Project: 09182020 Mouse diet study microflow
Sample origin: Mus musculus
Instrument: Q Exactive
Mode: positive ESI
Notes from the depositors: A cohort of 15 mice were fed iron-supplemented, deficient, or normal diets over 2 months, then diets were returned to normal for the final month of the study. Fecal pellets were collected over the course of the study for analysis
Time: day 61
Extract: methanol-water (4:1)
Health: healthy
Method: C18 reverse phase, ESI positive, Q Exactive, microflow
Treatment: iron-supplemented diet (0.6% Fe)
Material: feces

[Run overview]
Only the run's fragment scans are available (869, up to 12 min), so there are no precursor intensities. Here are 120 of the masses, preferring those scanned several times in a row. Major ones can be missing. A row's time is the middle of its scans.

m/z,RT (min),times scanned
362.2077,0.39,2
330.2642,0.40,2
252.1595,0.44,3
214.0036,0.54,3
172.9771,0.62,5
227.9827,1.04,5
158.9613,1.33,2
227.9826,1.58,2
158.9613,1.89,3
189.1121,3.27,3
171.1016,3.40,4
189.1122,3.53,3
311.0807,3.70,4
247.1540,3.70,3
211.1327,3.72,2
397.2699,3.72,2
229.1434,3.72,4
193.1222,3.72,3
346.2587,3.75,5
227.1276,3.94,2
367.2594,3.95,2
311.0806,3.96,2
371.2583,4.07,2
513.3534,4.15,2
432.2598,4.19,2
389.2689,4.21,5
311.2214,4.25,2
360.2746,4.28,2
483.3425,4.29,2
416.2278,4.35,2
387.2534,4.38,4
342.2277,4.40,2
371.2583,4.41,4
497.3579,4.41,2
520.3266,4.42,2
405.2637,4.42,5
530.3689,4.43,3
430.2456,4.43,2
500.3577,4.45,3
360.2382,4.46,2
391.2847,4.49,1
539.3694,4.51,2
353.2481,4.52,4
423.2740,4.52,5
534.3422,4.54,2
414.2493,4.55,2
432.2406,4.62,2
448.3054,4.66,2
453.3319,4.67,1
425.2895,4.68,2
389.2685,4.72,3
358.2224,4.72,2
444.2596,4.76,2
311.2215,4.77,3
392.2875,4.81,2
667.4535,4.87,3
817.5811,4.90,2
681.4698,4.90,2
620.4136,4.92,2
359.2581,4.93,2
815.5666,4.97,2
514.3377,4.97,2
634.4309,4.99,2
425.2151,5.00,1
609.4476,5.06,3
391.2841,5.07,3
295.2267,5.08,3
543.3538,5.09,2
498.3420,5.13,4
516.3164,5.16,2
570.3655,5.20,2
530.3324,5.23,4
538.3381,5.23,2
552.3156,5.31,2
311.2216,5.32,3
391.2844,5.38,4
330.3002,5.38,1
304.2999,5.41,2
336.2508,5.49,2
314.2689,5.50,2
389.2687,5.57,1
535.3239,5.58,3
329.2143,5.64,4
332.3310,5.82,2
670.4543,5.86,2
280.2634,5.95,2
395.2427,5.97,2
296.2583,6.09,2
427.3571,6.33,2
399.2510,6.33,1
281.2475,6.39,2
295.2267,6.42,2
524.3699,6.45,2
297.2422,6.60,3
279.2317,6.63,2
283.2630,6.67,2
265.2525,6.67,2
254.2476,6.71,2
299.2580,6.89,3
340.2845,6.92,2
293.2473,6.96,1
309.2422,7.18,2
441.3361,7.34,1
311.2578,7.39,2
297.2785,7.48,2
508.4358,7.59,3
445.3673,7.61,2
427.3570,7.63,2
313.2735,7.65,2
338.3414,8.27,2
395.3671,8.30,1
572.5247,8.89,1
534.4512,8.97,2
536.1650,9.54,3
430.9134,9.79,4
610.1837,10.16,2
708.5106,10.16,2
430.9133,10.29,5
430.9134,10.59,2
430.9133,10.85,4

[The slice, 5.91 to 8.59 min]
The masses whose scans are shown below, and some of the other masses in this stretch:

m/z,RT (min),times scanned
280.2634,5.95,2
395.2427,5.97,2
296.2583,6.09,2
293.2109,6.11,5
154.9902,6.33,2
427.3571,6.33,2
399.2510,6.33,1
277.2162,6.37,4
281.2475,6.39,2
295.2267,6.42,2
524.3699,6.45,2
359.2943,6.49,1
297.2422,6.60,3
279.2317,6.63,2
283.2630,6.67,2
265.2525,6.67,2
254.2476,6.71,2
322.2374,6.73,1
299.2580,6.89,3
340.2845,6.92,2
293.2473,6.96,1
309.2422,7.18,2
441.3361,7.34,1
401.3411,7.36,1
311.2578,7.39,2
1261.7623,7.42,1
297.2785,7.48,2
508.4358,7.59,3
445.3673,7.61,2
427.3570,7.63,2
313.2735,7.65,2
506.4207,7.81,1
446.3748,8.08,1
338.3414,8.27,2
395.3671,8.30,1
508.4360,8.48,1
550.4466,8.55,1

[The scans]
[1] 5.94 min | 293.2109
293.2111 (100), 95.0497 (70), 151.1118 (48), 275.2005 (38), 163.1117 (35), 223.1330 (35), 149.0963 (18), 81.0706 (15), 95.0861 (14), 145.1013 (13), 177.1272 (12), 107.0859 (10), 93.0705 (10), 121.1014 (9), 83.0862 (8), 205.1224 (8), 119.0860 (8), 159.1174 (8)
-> The ion is C18H29O3+.
Peaks: 293.2111 = precursor; 275.2005 = C18H27O2+; 223.1330 = C13H19O3+; 205.1224 = C13H17O2+; 177.1272 = C12H17O+; 163.1117 = C11H15O+; 159.1174 = C12H15+; 151.1118 = C10H15O+; 149.0963 = C10H13O+; 145.1013 = C11H13+; 119.0860 = C9H11+; 107.0859 = C8H11+; 95.0861 = C7H11+; 95.0497 = C6H7O+; 93.0705 = C7H9+; 83.0862 = C6H11+; 81.0706 = C6H9+

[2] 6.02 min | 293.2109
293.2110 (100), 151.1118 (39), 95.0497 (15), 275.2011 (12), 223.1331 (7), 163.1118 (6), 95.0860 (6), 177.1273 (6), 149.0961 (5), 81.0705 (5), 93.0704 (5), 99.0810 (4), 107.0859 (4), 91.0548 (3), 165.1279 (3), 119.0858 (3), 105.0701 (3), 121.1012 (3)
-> The ion is C18H29O3+.
Peaks: 293.2110 = precursor; 275.2011 = C18H27O2+; 223.1331 = C13H19O3+; 177.1273 = C12H17O+; 165.1279 = C11H17O+; 163.1118 = C11H15O+; 151.1118 = C10H15O+; 149.0961 = C10H13O+; 119.0858 = C9H11+; 107.0859 = C8H11+; 105.0701 = C8H9+; 99.0810 = C6H11O+; 95.0860 = C7H11+; 95.0497 = C6H7O+; 93.0704 = C7H9+; 91.0548 = C7H7+; 81.0705 = C6H9+

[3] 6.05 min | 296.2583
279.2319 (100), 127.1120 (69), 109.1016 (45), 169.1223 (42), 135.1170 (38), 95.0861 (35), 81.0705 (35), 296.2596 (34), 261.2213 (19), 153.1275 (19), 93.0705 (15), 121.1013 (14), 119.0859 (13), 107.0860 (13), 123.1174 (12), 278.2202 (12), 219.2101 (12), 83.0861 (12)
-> The ion is C18H34NO2+.
Peaks: 296.2596 = precursor; 279.2319 = C18H31O2+; 261.2213 = C18H29O+; 169.1223 = C10H17O2+; 153.1275 = C10H17O+; 127.1120 = C8H15O+; 123.1174 = C9H15+; 119.0859 = C9H11+; 109.1016 = C8H13+; 107.0860 = C8H11+; 95.0861 = C7H11+; 93.0705 = C7H9+; 83.0861 = C6H11+; 81.0705 = C6H9+

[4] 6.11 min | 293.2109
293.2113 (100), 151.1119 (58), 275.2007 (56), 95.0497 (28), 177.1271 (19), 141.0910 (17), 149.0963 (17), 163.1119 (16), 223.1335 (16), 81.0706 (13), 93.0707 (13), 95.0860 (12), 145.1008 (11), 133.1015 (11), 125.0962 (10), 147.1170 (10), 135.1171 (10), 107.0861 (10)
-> The ion is C18H29O3+.
Peaks: 293.2113 = precursor; 275.2007 = C18H27O2+; 223.1335 = C13H19O3+; 177.1271 = C12H17O+; 163.1119 = C11H15O+; 151.1119 = C10H15O+; 149.0963 = C10H13O+; 145.1008 = C11H13+; 141.0910 = C8H13O2+; 125.0962 = C8H13O+; 107.0861 = C8H11+; 95.0860 = C7H11+; 95.0497 = C6H7O+; 93.0707 = C7H9+; 81.0706 = C6H9+

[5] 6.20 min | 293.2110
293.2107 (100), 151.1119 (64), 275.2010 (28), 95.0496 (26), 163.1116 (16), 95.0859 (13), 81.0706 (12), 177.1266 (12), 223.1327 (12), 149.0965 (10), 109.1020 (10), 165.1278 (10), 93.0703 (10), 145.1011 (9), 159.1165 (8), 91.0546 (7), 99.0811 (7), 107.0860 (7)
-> The ion is C18H29O3+.
Peaks: 293.2107 = precursor; 275.2010 = C18H27O2+; 223.1327 = C13H19O3+; 165.1278 = C11H17O+; 163.1116 = C11H15O+; 159.1165 = C12H15+; 151.1119 = C10H15O+; 149.0965 = C10H13O+; 145.1011 = C11H13+; 109.1020 = C8H13+; 107.0860 = C8H11+; 99.0811 = C6H11O+; 95.0859 = C7H11+; 95.0496 = C6H7O+; 93.0703 = C7H9+; 91.0546 = C7H7+; 81.0706 = C6H9+

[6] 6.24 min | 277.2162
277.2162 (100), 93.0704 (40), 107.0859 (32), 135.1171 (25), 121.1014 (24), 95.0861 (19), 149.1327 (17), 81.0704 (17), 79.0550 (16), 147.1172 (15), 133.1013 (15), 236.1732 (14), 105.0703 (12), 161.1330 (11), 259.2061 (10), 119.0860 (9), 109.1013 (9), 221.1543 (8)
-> The ion is C18H29O2+.
Peaks: 277.2162 = precursor; 259.2061 = C18H27O+; 221.1543 = C14H21O2+; 161.1330 = C12H17+; 149.1327 = C11H17+; 119.0860 = C9H11+; 109.1013 = C8H13+; 107.0859 = C8H11+; 105.0703 = C8H9+; 95.0861 = C7H11+; 93.0704 = C7H9+; 81.0704 = C6H9+; 79.0550 = C6H7+

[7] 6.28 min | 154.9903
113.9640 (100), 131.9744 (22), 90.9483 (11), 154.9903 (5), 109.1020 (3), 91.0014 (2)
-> Probably not a sample metabolite as such: iron adduct ion, FeC4H7N2O+.

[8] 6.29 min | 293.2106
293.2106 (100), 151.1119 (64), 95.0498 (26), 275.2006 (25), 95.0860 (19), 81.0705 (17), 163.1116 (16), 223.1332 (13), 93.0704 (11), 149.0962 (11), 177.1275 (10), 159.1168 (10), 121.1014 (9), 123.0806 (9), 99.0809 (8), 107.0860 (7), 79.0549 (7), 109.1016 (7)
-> The ion is C18H29O3+.
Peaks: 293.2106 = precursor; 275.2006 = C18H27O2+; 223.1332 = C13H19O3+; 177.1275 = C12H17O+; 163.1116 = C11H15O+; 159.1168 = C12H15+; 151.1119 = C10H15O+; 149.0962 = C10H13O+; 123.0806 = C8H11O+; 109.1016 = C8H13+; 107.0860 = C8H11+; 99.0809 = C6H11O+; 95.0860 = C7H11+; 95.0498 = C6H7O+; 93.0704 = C7H9+; 81.0705 = C6H9+; 79.0549 = C6H7+

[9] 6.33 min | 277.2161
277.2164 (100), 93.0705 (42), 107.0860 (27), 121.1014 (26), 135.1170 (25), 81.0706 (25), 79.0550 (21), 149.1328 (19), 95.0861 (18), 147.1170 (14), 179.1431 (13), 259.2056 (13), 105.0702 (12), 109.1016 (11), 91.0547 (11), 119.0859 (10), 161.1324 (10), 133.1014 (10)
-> The ion is C18H29O2+. May be an in-source fragment.
Peaks: 277.2164 = precursor; 259.2056 = C18H27O+; 179.1431 = C12H19O+; 161.1324 = C12H17+; 149.1328 = C11H17+; 119.0859 = C9H11+; 109.1016 = C8H13+; 107.0860 = C8H11+; 105.0702 = C8H9+; 95.0861 = C7H11+; 93.0705 = C7H9+; 91.0547 = C7H7+; 81.0706 = C6H9+; 79.0550 = C6H7+

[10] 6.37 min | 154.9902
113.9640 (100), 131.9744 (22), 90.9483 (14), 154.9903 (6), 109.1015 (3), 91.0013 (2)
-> Likely inorganic or metal-containing ion.

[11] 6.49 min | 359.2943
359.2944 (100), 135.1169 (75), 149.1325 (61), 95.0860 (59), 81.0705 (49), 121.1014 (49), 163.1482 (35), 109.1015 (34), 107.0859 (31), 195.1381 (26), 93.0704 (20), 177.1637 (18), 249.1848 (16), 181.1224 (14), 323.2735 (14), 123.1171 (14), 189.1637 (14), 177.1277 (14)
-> [M+H-H2O]+ of Lithocholic acid (C24H40O3); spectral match. CC(CCC(=O)O)C1CCC2C3CCC4CC(O)CCC4(C)C3CCC12C Isomers are not excluded.
Peaks: 359.2944 = precursor; 323.2735 = C24H35+; 249.1848 = C16H25O2+; 195.1381 = C12H19O2+; 189.1637 = C14H21+; 181.1224 = C11H17O2+; 177.1637 = C13H21+; 177.1277 = C12H17O+; 163.1482 = C12H19+; 149.1325 = C11H17+; 123.1171 = C9H15+; 109.1015 = C8H13+; 107.0859 = C8H11+; 95.0860 = C7H11+; 93.0704 = C7H9+; 81.0705 = C6H9+

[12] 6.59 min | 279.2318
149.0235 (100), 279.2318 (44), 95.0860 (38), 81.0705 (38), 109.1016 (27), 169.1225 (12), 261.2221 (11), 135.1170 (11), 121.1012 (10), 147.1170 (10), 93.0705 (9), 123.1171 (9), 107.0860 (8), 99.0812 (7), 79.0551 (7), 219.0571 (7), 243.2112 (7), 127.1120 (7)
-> The ion is C18H31O2+.
Peaks: 279.2318 = precursor; 261.2221 = C18H29O+; 243.2112 = C18H27+; 169.1225 = C10H17O2+; 127.1120 = C8H15O+; 123.1171 = C9H15+; 109.1016 = C8H13+; 107.0860 = C8H11+; 99.0812 = C6H11O+; 95.0860 = C7H11+; 93.0705 = C7H9+; 81.0705 = C6H9+; 79.0551 = C6H7+

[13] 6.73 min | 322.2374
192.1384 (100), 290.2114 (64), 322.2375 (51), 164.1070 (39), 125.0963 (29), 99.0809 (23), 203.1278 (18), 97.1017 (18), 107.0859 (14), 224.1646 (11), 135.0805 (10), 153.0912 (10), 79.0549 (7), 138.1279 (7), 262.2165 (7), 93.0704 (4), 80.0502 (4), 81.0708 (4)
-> Likely formula C19H31NO3 ([M+H]+, ion C19H32NO3+). Likely class: Organooxygen compounds.
Peaks: 322.2375 = precursor; 290.2114 = C18H28NO2+; 262.2165 = C17H28NO+; 224.1646 = C13H22NO2+; 192.1384 = C12H18NO+; 164.1070 = C10H14NO+; 153.0912 = C9H13O2+; 138.1279 = C9H16N+; 135.0805 = C9H11O+; 125.0963 = C8H13O+; 107.0859 = C8H11+; 99.0809 = C6H11O+; 97.1017 = C7H13+; 93.0704 = C7H9+; 79.0549 = C6H7+

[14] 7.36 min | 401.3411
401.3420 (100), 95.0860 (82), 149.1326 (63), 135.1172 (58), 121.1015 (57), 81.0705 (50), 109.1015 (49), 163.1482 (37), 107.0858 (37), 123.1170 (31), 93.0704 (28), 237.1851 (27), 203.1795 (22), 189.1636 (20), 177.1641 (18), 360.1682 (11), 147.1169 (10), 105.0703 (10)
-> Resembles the [M+H-H2O]+ spectrum of Lithocholic acid (CC(CCC(=O)O)C1CCC2C3CCC4CC(O)CCC4(C)C3CCC12C, m/z 359.2945); the precursor differs by +C3H6. That gives C27H45O2+. The scaffold is a hypothesis.
Peaks: 401.3420 = precursor; 237.1851 = C15H25O2+; 203.1795 = C15H23+; 189.1636 = C14H21+; 177.1641 = C13H21+; 163.1482 = C12H19+; 149.1326 = C11H17+; 123.1170 = C9H15+; 109.1015 = C8H13+; 107.0858 = C8H11+; 95.0860 = C7H11+; 93.0704 = C7H9+; 81.0705 = C6H9+

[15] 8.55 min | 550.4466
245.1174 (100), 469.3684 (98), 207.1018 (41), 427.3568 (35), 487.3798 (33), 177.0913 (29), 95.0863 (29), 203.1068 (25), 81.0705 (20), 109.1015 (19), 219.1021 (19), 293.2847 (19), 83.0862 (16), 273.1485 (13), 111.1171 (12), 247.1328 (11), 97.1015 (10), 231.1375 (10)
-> Likely formula C33H56O5 ([M+NH4]+, ion C33H60NO5+).
Peaks: 487.3798 = C31H51O4+; 469.3684 = C31H49O3+; 293.2847 = C20H37O+; 273.1485 = C17H21O3+; 247.1328 = C15H19O3+; 245.1174 = C15H17O3+; 219.1021 = C13H15O3+; 207.1018 = C12H15O3+; 203.1068 = C13H15O2+; 177.0913 = C11H13O2+; 111.1171 = C8H15+; 109.1015 = C8H13+; 97.1015 = C7H13+; 95.0863 = C7H11+; 83.0862 = C6H11+; 81.0705 = C6H9+

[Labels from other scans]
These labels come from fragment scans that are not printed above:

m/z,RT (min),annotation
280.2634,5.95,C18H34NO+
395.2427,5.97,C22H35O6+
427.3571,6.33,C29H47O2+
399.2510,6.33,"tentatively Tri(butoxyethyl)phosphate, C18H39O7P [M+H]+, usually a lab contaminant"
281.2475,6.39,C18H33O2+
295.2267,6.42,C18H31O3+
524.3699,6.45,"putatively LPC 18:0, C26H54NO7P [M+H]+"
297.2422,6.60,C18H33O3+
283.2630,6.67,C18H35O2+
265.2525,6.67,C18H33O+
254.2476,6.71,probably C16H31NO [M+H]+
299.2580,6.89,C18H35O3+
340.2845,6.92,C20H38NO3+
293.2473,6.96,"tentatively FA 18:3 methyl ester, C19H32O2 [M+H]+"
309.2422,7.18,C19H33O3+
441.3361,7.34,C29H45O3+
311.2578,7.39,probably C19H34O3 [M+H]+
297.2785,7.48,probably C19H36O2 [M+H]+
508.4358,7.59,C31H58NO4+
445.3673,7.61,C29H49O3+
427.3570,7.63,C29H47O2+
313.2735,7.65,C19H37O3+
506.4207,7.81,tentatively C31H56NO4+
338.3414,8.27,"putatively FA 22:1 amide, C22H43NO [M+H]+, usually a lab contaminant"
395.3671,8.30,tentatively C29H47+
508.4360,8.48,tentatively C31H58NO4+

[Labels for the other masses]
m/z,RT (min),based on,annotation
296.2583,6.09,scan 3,C18H34NO2+
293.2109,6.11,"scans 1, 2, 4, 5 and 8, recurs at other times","C18H29O3+ (perhaps background, or a peak's tail)"
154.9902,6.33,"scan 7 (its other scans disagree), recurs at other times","probably an iron adduct ion (perhaps background, or a peak's tail)"
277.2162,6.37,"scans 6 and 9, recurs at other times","C18H29O2+ (perhaps background, or a peak's tail)"
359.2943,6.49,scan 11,"putatively Lithocholic acid, C24H40O3 [M+H-H2O]+"
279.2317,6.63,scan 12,C18H31O2+
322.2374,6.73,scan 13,probably C19H31NO3 [M+H]+
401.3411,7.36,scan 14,C27H45O2+
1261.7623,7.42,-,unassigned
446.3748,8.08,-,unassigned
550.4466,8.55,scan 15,probably C33H56O5 [M+NH4]+